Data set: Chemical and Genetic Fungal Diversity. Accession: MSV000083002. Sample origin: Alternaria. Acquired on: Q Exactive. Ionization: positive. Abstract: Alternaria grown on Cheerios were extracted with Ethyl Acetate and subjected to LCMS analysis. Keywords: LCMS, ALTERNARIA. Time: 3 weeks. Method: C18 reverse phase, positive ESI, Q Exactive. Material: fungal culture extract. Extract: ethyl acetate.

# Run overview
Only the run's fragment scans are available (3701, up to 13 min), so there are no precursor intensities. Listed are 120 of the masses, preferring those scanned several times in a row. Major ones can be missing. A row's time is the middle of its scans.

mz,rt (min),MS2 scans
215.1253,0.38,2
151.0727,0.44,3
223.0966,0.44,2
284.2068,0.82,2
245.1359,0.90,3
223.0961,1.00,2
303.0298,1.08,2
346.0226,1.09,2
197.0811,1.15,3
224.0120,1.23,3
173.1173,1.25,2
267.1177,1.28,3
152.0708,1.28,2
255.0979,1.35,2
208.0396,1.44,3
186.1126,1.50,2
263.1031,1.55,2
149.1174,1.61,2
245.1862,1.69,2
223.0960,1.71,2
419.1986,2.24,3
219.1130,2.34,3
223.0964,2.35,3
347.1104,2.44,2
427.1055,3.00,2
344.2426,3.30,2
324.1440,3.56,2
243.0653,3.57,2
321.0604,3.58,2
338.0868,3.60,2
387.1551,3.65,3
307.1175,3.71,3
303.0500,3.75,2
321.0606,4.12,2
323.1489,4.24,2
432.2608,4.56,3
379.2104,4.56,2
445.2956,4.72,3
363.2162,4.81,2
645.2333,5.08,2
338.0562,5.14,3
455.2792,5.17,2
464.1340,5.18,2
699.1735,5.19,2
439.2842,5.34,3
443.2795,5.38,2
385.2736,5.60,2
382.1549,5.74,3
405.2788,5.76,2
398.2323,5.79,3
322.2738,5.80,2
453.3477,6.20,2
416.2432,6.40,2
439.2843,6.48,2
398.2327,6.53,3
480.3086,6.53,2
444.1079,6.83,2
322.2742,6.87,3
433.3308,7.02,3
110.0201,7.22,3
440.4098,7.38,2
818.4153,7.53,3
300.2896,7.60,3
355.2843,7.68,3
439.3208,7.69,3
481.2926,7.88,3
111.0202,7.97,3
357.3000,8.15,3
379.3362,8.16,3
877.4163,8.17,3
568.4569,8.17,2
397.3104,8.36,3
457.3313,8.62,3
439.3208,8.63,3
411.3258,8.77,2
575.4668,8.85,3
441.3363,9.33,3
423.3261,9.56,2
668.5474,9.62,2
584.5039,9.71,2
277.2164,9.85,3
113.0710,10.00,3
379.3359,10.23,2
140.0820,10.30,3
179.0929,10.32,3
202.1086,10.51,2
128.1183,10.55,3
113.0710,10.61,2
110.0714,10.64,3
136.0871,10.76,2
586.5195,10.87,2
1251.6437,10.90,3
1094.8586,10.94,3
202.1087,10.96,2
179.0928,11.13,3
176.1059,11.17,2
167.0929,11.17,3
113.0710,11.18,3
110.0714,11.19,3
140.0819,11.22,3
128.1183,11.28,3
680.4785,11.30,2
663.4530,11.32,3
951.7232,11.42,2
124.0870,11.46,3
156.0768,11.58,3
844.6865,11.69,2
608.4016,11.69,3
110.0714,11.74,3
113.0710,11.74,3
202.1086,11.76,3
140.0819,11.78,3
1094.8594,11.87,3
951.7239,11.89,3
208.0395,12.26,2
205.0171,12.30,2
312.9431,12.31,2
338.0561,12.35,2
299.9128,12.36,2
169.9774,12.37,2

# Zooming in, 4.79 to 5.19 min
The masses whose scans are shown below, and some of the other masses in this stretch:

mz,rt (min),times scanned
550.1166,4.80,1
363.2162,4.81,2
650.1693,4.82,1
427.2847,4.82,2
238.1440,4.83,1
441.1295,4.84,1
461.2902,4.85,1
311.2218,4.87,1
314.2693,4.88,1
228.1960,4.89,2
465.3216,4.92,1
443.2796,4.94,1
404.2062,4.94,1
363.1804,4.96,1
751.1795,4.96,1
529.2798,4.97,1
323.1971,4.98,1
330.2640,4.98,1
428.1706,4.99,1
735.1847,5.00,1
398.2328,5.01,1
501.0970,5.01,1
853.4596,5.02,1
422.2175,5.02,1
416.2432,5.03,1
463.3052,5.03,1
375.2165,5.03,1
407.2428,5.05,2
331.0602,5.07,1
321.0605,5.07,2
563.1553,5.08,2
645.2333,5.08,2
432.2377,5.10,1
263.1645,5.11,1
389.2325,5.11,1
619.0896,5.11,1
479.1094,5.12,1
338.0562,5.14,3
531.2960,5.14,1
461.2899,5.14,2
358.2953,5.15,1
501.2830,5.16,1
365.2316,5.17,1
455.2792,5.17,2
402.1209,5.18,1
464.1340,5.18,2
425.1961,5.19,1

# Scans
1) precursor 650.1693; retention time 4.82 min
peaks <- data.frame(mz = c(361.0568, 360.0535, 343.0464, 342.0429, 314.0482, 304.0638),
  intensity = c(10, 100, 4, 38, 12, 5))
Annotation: Ranked ion formulas (unconfirmed): C27H33NNaO16+ 0.57; C22H37NO19P+ 0.29. Top candidate: [M+Na]+ of C27H33NO16. Under C27H33NNaO16+: fragment formulas: 360.0535 C11H15NNaO11+, 342.0429 C11H13NNaO10+, 314.0482 C10H13NNaO9+, 304.0638 C9H15NNaO9+.

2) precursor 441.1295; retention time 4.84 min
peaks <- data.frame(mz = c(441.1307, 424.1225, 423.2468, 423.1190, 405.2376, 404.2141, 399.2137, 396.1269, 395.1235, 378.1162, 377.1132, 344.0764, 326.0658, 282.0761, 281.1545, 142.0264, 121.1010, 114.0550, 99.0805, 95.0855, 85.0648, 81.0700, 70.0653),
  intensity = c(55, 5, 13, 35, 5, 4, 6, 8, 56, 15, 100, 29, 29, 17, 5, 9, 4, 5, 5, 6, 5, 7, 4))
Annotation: Ion C22H21N2O8+, likely [M+H]+ of C22H20N2O8; structure open.
Assigned peaks: 441.1307 precursor; 423.1190 C22H19N2O7+; 395.1235 C21H19N2O6+; 377.1132 C21H17N2O5+; 344.0764 C17H14NO7+; 326.0658 C17H12NO6+; 282.0761 C16H12NO4+; 281.1545 C19H21O2+; 114.0550 C5H8NO2+; 99.0805 C6H11O+; 95.0855 C7H11+; 85.0648 C5H9O+; 81.0700 C6H9+; 70.0653 C4H8N+

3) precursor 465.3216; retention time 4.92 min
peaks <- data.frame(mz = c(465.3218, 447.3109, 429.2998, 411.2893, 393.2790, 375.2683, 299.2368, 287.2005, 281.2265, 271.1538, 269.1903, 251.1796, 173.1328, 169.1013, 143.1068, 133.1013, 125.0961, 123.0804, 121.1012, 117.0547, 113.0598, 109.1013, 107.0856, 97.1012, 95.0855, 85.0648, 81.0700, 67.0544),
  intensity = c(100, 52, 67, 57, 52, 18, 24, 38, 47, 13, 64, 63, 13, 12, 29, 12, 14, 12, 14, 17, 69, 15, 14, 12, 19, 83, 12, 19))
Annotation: Ion formula C27H45O6+; adduct and structure open.
Assigned peaks: 465.3218 precursor; 447.3109 C27H43O5+; 429.2998 C27H41O4+; 411.2893 C27H39O3+; 393.2790 C27H37O2+; 375.2683 C27H35O+; 299.2368 C21H31O+; 287.2005 C19H27O2+; 271.1538 C14H23O5+; 251.1796 C19H23+; 173.1328 C13H17+; 169.1013 C13H13+; 143.1068 C8H15O2+; 133.1013 C10H13+; 125.0961 C8H13O+; 123.0804 C8H11O+; 117.0547 C5H9O3+; 113.0598 C6H9O2+; 109.1013 C8H13+; 107.0856 C8H11+; 97.1012 C7H13+; 95.0855 C7H11+; 85.0648 C5H9O+; 81.0700 C6H9+; 67.0544 C5H7+

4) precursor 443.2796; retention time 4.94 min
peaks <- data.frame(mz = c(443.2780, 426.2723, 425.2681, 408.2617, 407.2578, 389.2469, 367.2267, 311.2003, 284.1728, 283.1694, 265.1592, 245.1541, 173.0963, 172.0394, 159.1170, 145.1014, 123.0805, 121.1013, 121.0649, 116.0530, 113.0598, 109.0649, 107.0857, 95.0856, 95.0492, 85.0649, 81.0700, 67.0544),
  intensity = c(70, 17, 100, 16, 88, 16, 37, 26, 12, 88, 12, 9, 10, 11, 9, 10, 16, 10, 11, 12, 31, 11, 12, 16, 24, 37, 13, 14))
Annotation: Ion formula C27H39O5+; adduct and structure open.
Assigned peaks: 443.2780 precursor; 425.2681 C27H37O4+; 407.2578 C27H35O3+; 389.2469 C27H33O2+; 367.2267 C24H31O3+; 311.2003 C21H27O2+; 283.1694 C19H23O2+; 265.1592 C19H21O+; 245.1541 C16H21O2+; 173.0963 C12H13O+; 159.1170 C12H15+; 145.1014 C11H13+; 123.0805 C8H11O+; 121.0649 C8H9O+; 113.0598 C6H9O2+; 109.0649 C7H9O+; 107.0857 C8H11+; 95.0856 C7H11+; 95.0492 C6H7O+; 85.0649 C5H9O+; 81.0700 C6H9+; 67.0544 C5H7+

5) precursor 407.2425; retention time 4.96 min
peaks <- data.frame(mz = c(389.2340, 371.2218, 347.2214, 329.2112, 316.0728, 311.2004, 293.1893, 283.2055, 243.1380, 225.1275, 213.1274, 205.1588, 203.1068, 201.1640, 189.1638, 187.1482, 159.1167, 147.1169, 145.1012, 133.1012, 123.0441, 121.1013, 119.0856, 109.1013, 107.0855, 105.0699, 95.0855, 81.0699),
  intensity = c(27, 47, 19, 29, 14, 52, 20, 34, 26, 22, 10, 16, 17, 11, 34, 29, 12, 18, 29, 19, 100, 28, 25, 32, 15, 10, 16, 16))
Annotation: Ion C23H35O6+, likely [M+H]+ of C23H34O6; structure open. Likely class: Prenol lipids.
Assigned peaks: 371.2218 C23H31O4+; 347.2214 C21H31O4+; 329.2112 C21H29O3+; 311.2004 C21H27O2+; 293.1893 C21H25O+; 283.2055 C20H27O+; 243.1380 C16H19O2+; 213.1274 C15H17O+; 205.1588 C14H21O+; 203.1068 C13H15O2+; 201.1640 C15H21+; 189.1638 C14H21+; 187.1482 C14H19+; 159.1167 C12H15+; 147.1169 C11H15+; 145.1012 C11H13+; 133.1012 C10H13+; 123.0441 C7H7O2+; 119.0856 C9H11+; 109.1013 C8H13+; 107.0855 C8H11+; 105.0699 C8H9+; 95.0855 C7H11+; 81.0699 C6H9+

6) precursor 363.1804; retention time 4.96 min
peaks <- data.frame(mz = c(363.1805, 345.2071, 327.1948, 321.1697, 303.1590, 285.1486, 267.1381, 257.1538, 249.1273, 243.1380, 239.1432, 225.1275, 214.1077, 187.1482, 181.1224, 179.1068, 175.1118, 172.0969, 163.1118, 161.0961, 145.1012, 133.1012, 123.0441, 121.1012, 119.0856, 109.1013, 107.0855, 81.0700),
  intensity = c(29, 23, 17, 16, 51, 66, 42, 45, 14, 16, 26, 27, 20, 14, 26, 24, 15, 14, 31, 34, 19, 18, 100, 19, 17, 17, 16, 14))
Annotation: Ion C20H27O6+, likely [M+H]+ of C20H26O6; structure open.
Assigned peaks: 363.1805 precursor; 321.1697 C18H25O5+; 303.1590 C18H23O4+; 285.1486 C18H21O3+; 267.1381 C18H19O2+; 257.1538 C17H21O2+; 249.1273 C18H17O+; 243.1380 C16H19O2+; 239.1432 C17H19O+; 225.1275 C16H17O+; 187.1482 C14H19+; 181.1224 C11H17O2+; 179.1068 C11H15O2+; 175.1118 C12H15O+; 163.1118 C11H15O+; 161.0961 C11H13O+; 145.1012 C11H13+; 133.1012 C10H13+; 123.0441 C7H7O2+; 119.0856 C9H11+; 109.1013 C8H13+; 107.0855 C8H11+; 81.0700 C6H9+

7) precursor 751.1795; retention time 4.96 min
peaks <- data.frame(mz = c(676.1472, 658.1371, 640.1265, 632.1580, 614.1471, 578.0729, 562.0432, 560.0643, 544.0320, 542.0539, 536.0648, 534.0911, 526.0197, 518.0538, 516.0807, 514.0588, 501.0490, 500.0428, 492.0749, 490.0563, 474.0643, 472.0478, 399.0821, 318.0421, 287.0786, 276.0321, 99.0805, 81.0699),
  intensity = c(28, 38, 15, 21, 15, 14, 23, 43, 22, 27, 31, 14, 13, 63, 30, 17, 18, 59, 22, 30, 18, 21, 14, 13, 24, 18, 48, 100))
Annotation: Precursor loses C2H5NO2 to 676.1472. Low-mass fragments fit 99.0805 C6H11O+, 81.0699 C6H9+. Ranked ion formulas (unconfirmed): C27H35N4O21+ 0.09.

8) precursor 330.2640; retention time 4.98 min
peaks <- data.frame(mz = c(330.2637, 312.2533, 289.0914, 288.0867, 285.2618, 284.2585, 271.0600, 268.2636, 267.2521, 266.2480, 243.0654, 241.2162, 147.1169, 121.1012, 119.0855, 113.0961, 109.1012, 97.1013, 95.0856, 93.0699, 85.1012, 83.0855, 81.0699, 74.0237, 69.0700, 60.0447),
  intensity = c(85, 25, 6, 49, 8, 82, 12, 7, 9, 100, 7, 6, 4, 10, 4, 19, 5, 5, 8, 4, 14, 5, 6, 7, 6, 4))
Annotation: Ion C18H36NO4+, likely [M+H]+ of C18H35NO4; structure open.
Assigned peaks: 330.2637 precursor; 312.2533 C18H34NO3+; 284.2585 C17H34NO2+; 268.2636 C17H34NO+; 266.2480 C17H32NO+; 241.2162 C15H29O2+; 147.1169 C11H15+; 119.0855 C9H11+; 113.0961 C7H13O+; 109.1012 C8H13+; 97.1013 C7H13+; 95.0856 C7H11+; 93.0699 C7H9+; 85.1012 C6H13+; 83.0855 C6H11+; 81.0699 C6H9+; 74.0237 C2H4NO2+; 69.0700 C5H9+; 60.0447 C2H6NO+
Candidates for C18H35NO4 [M+H]+, with the chance of each: 2-aminooctadecanedioic acid, NC(CCCCCCCCCCCCCCCC(=O)O)C(=O)O: 19%; none of these: 81%

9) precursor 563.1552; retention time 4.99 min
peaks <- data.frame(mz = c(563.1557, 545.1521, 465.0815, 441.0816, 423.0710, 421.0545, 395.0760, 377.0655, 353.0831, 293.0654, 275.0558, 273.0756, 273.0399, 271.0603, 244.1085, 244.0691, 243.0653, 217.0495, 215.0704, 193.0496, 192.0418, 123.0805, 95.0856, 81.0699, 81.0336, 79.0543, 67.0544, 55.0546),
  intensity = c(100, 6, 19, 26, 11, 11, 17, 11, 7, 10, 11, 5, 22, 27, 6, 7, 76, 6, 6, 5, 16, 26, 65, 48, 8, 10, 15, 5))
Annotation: Ranked ion formulas (unconfirmed): C30H27O11+ 0.86. Top candidate: [M+H]+ of C30H26O11. Under C30H27O11+: fragment formulas: 465.0815 C24H17O10+, 441.0816 C22H17O10+, 423.0710 C22H15O9+, 421.0545 C22H13O9+, 395.0760 C21H15O8+, 377.0655 C21H13O7+, 293.0654 C14H13O7+, 275.0558 C14H11O6+, 273.0756 C15H13O5+, 273.0399 C14H9O6+, 271.0603 C15H11O5+, 243.0653 C14H11O4+, 217.0495 C12H9O4+, 215.0704 C13H11O3+, 193.0496 C10H9O4+, 123.0805 C8H11O+, 95.0856 C7H11+, 81.0699 C6H9+, 81.0336 C5H5O+, 79.0543 C6H7+, 67.0544 C5H7+, 55.0546 C4H7+.

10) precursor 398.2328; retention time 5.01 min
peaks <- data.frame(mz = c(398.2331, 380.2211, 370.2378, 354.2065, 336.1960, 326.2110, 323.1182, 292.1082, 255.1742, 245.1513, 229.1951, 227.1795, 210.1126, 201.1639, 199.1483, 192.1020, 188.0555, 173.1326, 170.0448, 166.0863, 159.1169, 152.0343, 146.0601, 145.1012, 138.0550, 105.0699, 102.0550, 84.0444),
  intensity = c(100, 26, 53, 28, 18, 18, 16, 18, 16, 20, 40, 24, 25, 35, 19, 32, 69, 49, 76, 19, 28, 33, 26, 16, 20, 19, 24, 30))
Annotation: Ion formula C24H32NO4+; adduct and structure open. Likely class: Pyrrolines.
Assigned peaks: 398.2331 precursor; 380.2211 C24H30NO3+; 370.2378 C23H32NO3+; 354.2065 C22H28NO3+; 336.1960 C22H26NO2+; 326.2110 C21H28NO2+; 255.1742 C18H23O+; 229.1951 C17H25+; 227.1795 C17H23+; 210.1126 C11H16NO3+; 201.1639 C15H21+; 199.1483 C15H19+; 192.1020 C11H14NO2+; 173.1326 C13H17+; 170.0448 C7H8NO4+; 166.0863 C9H12NO2+; 159.1169 C12H15+; 152.0343 C7H6NO3+; 146.0601 C9H8NO+; 145.1012 C11H13+; 138.0550 C7H8NO2+; 105.0699 C8H9+; 102.0550 C4H8NO2+; 84.0444 C4H6NO+

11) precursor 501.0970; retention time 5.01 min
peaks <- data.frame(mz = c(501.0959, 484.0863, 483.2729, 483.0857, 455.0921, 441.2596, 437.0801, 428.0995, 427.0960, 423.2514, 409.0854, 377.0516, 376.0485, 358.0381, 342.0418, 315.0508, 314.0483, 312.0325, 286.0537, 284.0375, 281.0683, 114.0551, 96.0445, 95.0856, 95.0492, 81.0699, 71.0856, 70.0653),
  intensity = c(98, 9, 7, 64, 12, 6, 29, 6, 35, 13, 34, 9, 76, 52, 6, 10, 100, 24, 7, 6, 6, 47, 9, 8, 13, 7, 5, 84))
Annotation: Precursor loses H2O to 483.0857, CH2O2 to 455.0921, CH2O2 + H2O to 437.0801, C2H2O3 to 427.0960. Low-mass fragments fit 114.0551 C5H8NO2+, 96.0445 C5H6NO+, 95.0856 C7H11+, 95.0492 C6H7O+, 81.0699 C6H9+, 70.0653 C4H8N+. Possible markers: 70.0653 (proline immonium). Ranked ion formulas (unconfirmed): C23H21N2O9S+ 0.30.

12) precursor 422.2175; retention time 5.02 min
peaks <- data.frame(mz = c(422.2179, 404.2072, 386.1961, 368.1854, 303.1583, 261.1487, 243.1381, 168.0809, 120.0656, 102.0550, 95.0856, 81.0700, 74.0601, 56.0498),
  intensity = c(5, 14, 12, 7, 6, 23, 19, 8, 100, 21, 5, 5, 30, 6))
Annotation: Ion C22H32NO7+, likely [M+H]+ of C22H31NO7; structure open. Likely class: Carboxylic acids and derivatives.
Assigned peaks: 422.2179 precursor; 404.2072 C22H30NO6+; 386.1961 C22H28NO5+; 368.1854 C22H26NO4+; 303.1583 C18H23O4+; 261.1487 C16H21O3+; 243.1381 C16H19O2+; 168.0809 C12H10N+; 120.0656 C4H10NO3+; 102.0550 C4H8NO2+; 95.0856 C7H11+; 81.0700 C6H9+; 74.0601 C3H8NO+; 56.0498 C3H6N+

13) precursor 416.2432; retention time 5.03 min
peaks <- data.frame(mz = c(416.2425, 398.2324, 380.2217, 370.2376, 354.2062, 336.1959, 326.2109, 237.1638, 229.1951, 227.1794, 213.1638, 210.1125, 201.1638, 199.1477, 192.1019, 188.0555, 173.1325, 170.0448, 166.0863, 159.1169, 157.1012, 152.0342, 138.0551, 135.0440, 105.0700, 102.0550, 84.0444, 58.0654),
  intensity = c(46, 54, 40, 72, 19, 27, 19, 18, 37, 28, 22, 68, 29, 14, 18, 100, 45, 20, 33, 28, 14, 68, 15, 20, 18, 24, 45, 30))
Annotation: Ion C24H34NO5+, likely [M+H]+ of C24H33NO5; structure open.
Assigned peaks: 416.2425 precursor; 398.2324 C24H32NO4+; 380.2217 C24H30NO3+; 370.2376 C23H32NO3+; 354.2062 C22H28NO3+; 336.1959 C22H26NO2+; 326.2109 C21H28NO2+; 237.1638 C18H21+; 229.1951 C17H25+; 227.1794 C17H23+; 213.1638 C16H21+; 210.1125 C11H16NO3+; 201.1638 C15H21+; 199.1477 C15H19+; 192.1019 C11H14NO2+; 188.0555 C7H10NO5+; 173.1325 C13H17+; 170.0448 C7H8NO4+; 166.0863 C9H12NO2+; 159.1169 C12H15+; 157.1012 C12H13+; 152.0342 C7H6NO3+; 138.0551 C7H8NO2+; 135.0440 C8H7O2+; 105.0700 C8H9+; 102.0550 C4H8NO2+; 84.0444 C4H6NO+; 58.0654 C3H8N+

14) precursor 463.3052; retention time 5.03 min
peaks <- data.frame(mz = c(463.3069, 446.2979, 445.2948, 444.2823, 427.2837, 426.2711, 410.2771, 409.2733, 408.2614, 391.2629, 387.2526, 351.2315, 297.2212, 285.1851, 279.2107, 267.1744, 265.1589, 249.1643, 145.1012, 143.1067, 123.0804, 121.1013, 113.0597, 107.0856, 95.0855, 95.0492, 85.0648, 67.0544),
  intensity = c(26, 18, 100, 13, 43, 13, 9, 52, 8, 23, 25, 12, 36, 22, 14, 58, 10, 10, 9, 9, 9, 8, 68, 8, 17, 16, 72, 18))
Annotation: Ion formula C27H43O6+; adduct and structure open. Likely class: Steroids and steroid derivatives.
Assigned peaks: 463.3069 precursor; 445.2948 C27H41O5+; 427.2837 C27H39O4+; 409.2733 C27H37O3+; 391.2629 C27H35O2+; 387.2526 C24H35O4+; 351.2315 C24H31O2+; 297.2212 C21H29O+; 285.1851 C19H25O2+; 249.1643 C19H21+; 145.1012 C11H13+; 143.1067 C8H15O2+; 123.0804 C8H11O+; 113.0597 C6H9O2+; 107.0856 C8H11+; 95.0855 C7H11+; 95.0492 C6H7O+; 85.0648 C5H9O+; 67.0544 C5H7+

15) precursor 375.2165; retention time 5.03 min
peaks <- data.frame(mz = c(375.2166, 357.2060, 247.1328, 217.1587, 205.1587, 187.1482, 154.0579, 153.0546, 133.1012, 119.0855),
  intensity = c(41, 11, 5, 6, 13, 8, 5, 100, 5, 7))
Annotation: Ion formula C22H31O5+; adduct and structure open.
Assigned peaks: 375.2166 precursor; 357.2060 C22H29O4+; 247.1328 C15H19O3+; 217.1587 C15H21O+; 205.1587 C14H21O+; 187.1482 C14H19+; 153.0546 C8H9O3+; 133.1012 C10H13+; 119.0855 C9H11+

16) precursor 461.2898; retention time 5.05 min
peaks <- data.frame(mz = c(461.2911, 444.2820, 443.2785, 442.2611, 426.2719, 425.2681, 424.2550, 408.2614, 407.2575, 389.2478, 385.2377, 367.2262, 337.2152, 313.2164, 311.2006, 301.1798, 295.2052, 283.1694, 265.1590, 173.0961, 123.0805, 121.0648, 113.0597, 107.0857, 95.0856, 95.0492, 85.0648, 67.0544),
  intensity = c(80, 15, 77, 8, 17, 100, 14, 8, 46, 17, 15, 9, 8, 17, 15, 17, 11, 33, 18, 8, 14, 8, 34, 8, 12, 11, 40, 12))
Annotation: Ion formula C27H41O6+; adduct and structure open.
Assigned peaks: 461.2911 precursor; 443.2785 C27H39O5+; 425.2681 C27H37O4+; 407.2575 C27H35O3+; 389.2478 C27H33O2+; 385.2377 C24H33O4+; 367.2262 C24H31O3+; 313.2164 C21H29O2+; 311.2006 C21H27O2+; 301.1798 C19H25O3+; 295.2052 C21H27O+; 283.1694 C19H23O2+; 173.0961 C12H13O+; 123.0805 C8H11O+; 121.0648 C8H9O+; 113.0597 C6H9O2+; 107.0857 C8H11+; 95.0856 C7H11+; 95.0492 C6H7O+; 85.0648 C5H9O+; 67.0544 C5H7+

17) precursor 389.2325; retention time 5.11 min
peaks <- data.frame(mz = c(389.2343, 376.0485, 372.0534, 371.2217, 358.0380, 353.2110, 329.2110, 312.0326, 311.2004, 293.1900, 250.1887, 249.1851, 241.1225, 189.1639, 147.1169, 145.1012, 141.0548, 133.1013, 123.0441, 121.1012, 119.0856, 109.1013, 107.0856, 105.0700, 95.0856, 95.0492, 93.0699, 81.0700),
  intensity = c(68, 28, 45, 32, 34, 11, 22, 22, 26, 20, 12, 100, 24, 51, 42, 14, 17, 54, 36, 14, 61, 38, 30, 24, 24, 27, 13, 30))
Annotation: Comes out with scan 5, and the two masses fit one molecule, C23H34O6, as [M+H]+ there and [M+H-H2O]+ here. So this ion is probably C23H33O5+.
Assigned peaks: 389.2343 precursor; 371.2217 C23H31O4+; 353.2110 C23H29O3+; 329.2110 C21H29O3+; 311.2004 C21H27O2+; 293.1900 C21H25O+; 249.1851 C16H25O2+; 241.1225 C16H17O2+; 189.1639 C14H21+; 147.1169 C11H15+; 145.1012 C11H13+; 141.0548 C7H9O3+; 133.1013 C10H13+; 123.0441 C7H7O2+; 119.0856 C9H11+; 109.1013 C8H13+; 107.0856 C8H11+; 105.0700 C8H9+; 95.0856 C7H11+; 95.0492 C6H7O+; 93.0699 C7H9+; 81.0700 C6H9+

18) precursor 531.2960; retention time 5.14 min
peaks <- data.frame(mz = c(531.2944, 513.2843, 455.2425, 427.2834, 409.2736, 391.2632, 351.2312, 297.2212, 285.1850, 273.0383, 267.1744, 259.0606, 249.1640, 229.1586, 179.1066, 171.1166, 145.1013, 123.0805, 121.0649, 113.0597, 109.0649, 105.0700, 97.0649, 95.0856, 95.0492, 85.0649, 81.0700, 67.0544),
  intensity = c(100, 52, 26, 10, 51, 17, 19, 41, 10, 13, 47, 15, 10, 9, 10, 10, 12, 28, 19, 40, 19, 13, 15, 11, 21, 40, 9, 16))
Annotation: Ion formula C30H43O8+; adduct and structure open.
Assigned peaks: 531.2944 precursor; 513.2843 C30H41O7+; 455.2425 C27H35O6+; 427.2834 C27H39O4+; 409.2736 C27H37O3+; 391.2632 C27H35O2+; 351.2312 C24H31O2+; 297.2212 C21H29O+; 285.1850 C19H25O2+; 267.1744 C19H23O+; 259.0606 C14H11O5+; 249.1640 C19H21+; 229.1586 C16H21O+; 179.1066 C11H15O2+; 171.1166 C13H15+; 145.1013 C11H13+; 123.0805 C8H11O+; 121.0649 C8H9O+; 113.0597 C6H9O2+; 109.0649 C7H9O+; 105.0700 C8H9+; 97.0649 C6H9O+; 95.0856 C7H11+; 95.0492 C6H7O+; 85.0649 C5H9O+; 81.0700 C6H9+; 67.0544 C5H7+

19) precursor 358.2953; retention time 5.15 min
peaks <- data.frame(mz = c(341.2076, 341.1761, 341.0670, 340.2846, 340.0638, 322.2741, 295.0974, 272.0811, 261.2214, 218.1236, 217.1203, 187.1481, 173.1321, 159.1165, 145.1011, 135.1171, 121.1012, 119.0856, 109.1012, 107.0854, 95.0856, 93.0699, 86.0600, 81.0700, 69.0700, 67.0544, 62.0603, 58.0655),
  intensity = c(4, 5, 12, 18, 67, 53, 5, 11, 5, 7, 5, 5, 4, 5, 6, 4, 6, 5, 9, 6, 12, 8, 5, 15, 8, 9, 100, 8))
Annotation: Ion formula C20H40NO4+; adduct and structure open. Likely class: Organonitrogen compounds.
Assigned peaks: 340.2846 C20H38NO3+; 322.2741 C20H36NO2+; 261.2214 C18H29O+; 187.1481 C14H19+; 173.1321 C13H17+; 159.1165 C12H15+; 145.1011 C11H13+; 135.1171 C10H15+; 119.0856 C9H11+; 109.1012 C8H13+; 107.0854 C8H11+; 95.0856 C7H11+; 93.0699 C7H9+; 86.0600 C4H8NO+; 81.0700 C6H9+; 69.0700 C5H9+; 67.0544 C5H7+; 62.0603 C2H8NO+; 58.0655 C3H8N+

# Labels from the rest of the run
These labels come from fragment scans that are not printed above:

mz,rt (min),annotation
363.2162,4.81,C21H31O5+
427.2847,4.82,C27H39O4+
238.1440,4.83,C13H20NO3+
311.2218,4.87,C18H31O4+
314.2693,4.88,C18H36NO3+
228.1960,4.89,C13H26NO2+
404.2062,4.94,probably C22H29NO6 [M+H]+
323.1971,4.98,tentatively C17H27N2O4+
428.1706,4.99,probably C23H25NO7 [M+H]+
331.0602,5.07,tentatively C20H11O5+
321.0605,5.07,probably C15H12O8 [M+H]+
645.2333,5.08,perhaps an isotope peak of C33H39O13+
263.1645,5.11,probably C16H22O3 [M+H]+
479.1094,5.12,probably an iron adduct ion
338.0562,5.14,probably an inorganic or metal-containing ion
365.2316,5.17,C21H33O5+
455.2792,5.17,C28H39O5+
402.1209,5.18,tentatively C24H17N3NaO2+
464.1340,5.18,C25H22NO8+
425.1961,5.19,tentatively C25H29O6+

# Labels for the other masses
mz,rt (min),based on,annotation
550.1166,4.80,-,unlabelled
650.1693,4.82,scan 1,unlabelled
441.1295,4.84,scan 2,probably C22H20N2O8 [M+H]+
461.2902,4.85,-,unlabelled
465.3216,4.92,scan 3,C27H45O6+
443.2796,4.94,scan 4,C27H39O5+
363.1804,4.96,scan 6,probably C20H26O6 [M+H]+
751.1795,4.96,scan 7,unlabelled
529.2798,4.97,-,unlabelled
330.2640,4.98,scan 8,probably C18H35NO4 [M+H]+
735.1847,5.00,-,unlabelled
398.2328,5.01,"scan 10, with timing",probably [M+H-H2O]+ of the molecule that gives 416.2432 (C24H33NO5)
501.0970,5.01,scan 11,unlabelled
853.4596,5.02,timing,probably [2M+Na]+ of the molecule that gives 416.2432 (C24H33NO5)
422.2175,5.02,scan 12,probably C22H31NO7 [M+H]+
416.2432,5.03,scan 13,probably C24H33NO5 [M+H]+
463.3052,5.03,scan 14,C27H43O6+
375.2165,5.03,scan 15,C22H31O5+
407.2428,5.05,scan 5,probably C23H34O6 [M+H]+
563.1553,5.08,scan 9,unlabelled
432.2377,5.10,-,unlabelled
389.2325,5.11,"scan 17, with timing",probably [M+H-H2O]+ of the molecule that gives 407.2428 (C23H34O6)
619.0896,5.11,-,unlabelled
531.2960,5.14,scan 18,C30H43O8+
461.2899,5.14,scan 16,C27H41O6+
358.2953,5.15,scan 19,C20H40NO4+
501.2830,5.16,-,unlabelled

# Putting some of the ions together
- At 5.03 min, 3 masses probably come from one molecule, C24H33NO5: 416.2432 [M+H]+, 398.2328 [M+H-H2O]+ and 853.4596 [2M+Na]+.
- At 5.05 min, 2 masses probably come from one molecule, C23H34O6: 407.2428 [M+H]+ and 389.2325 [M+H-H2O]+.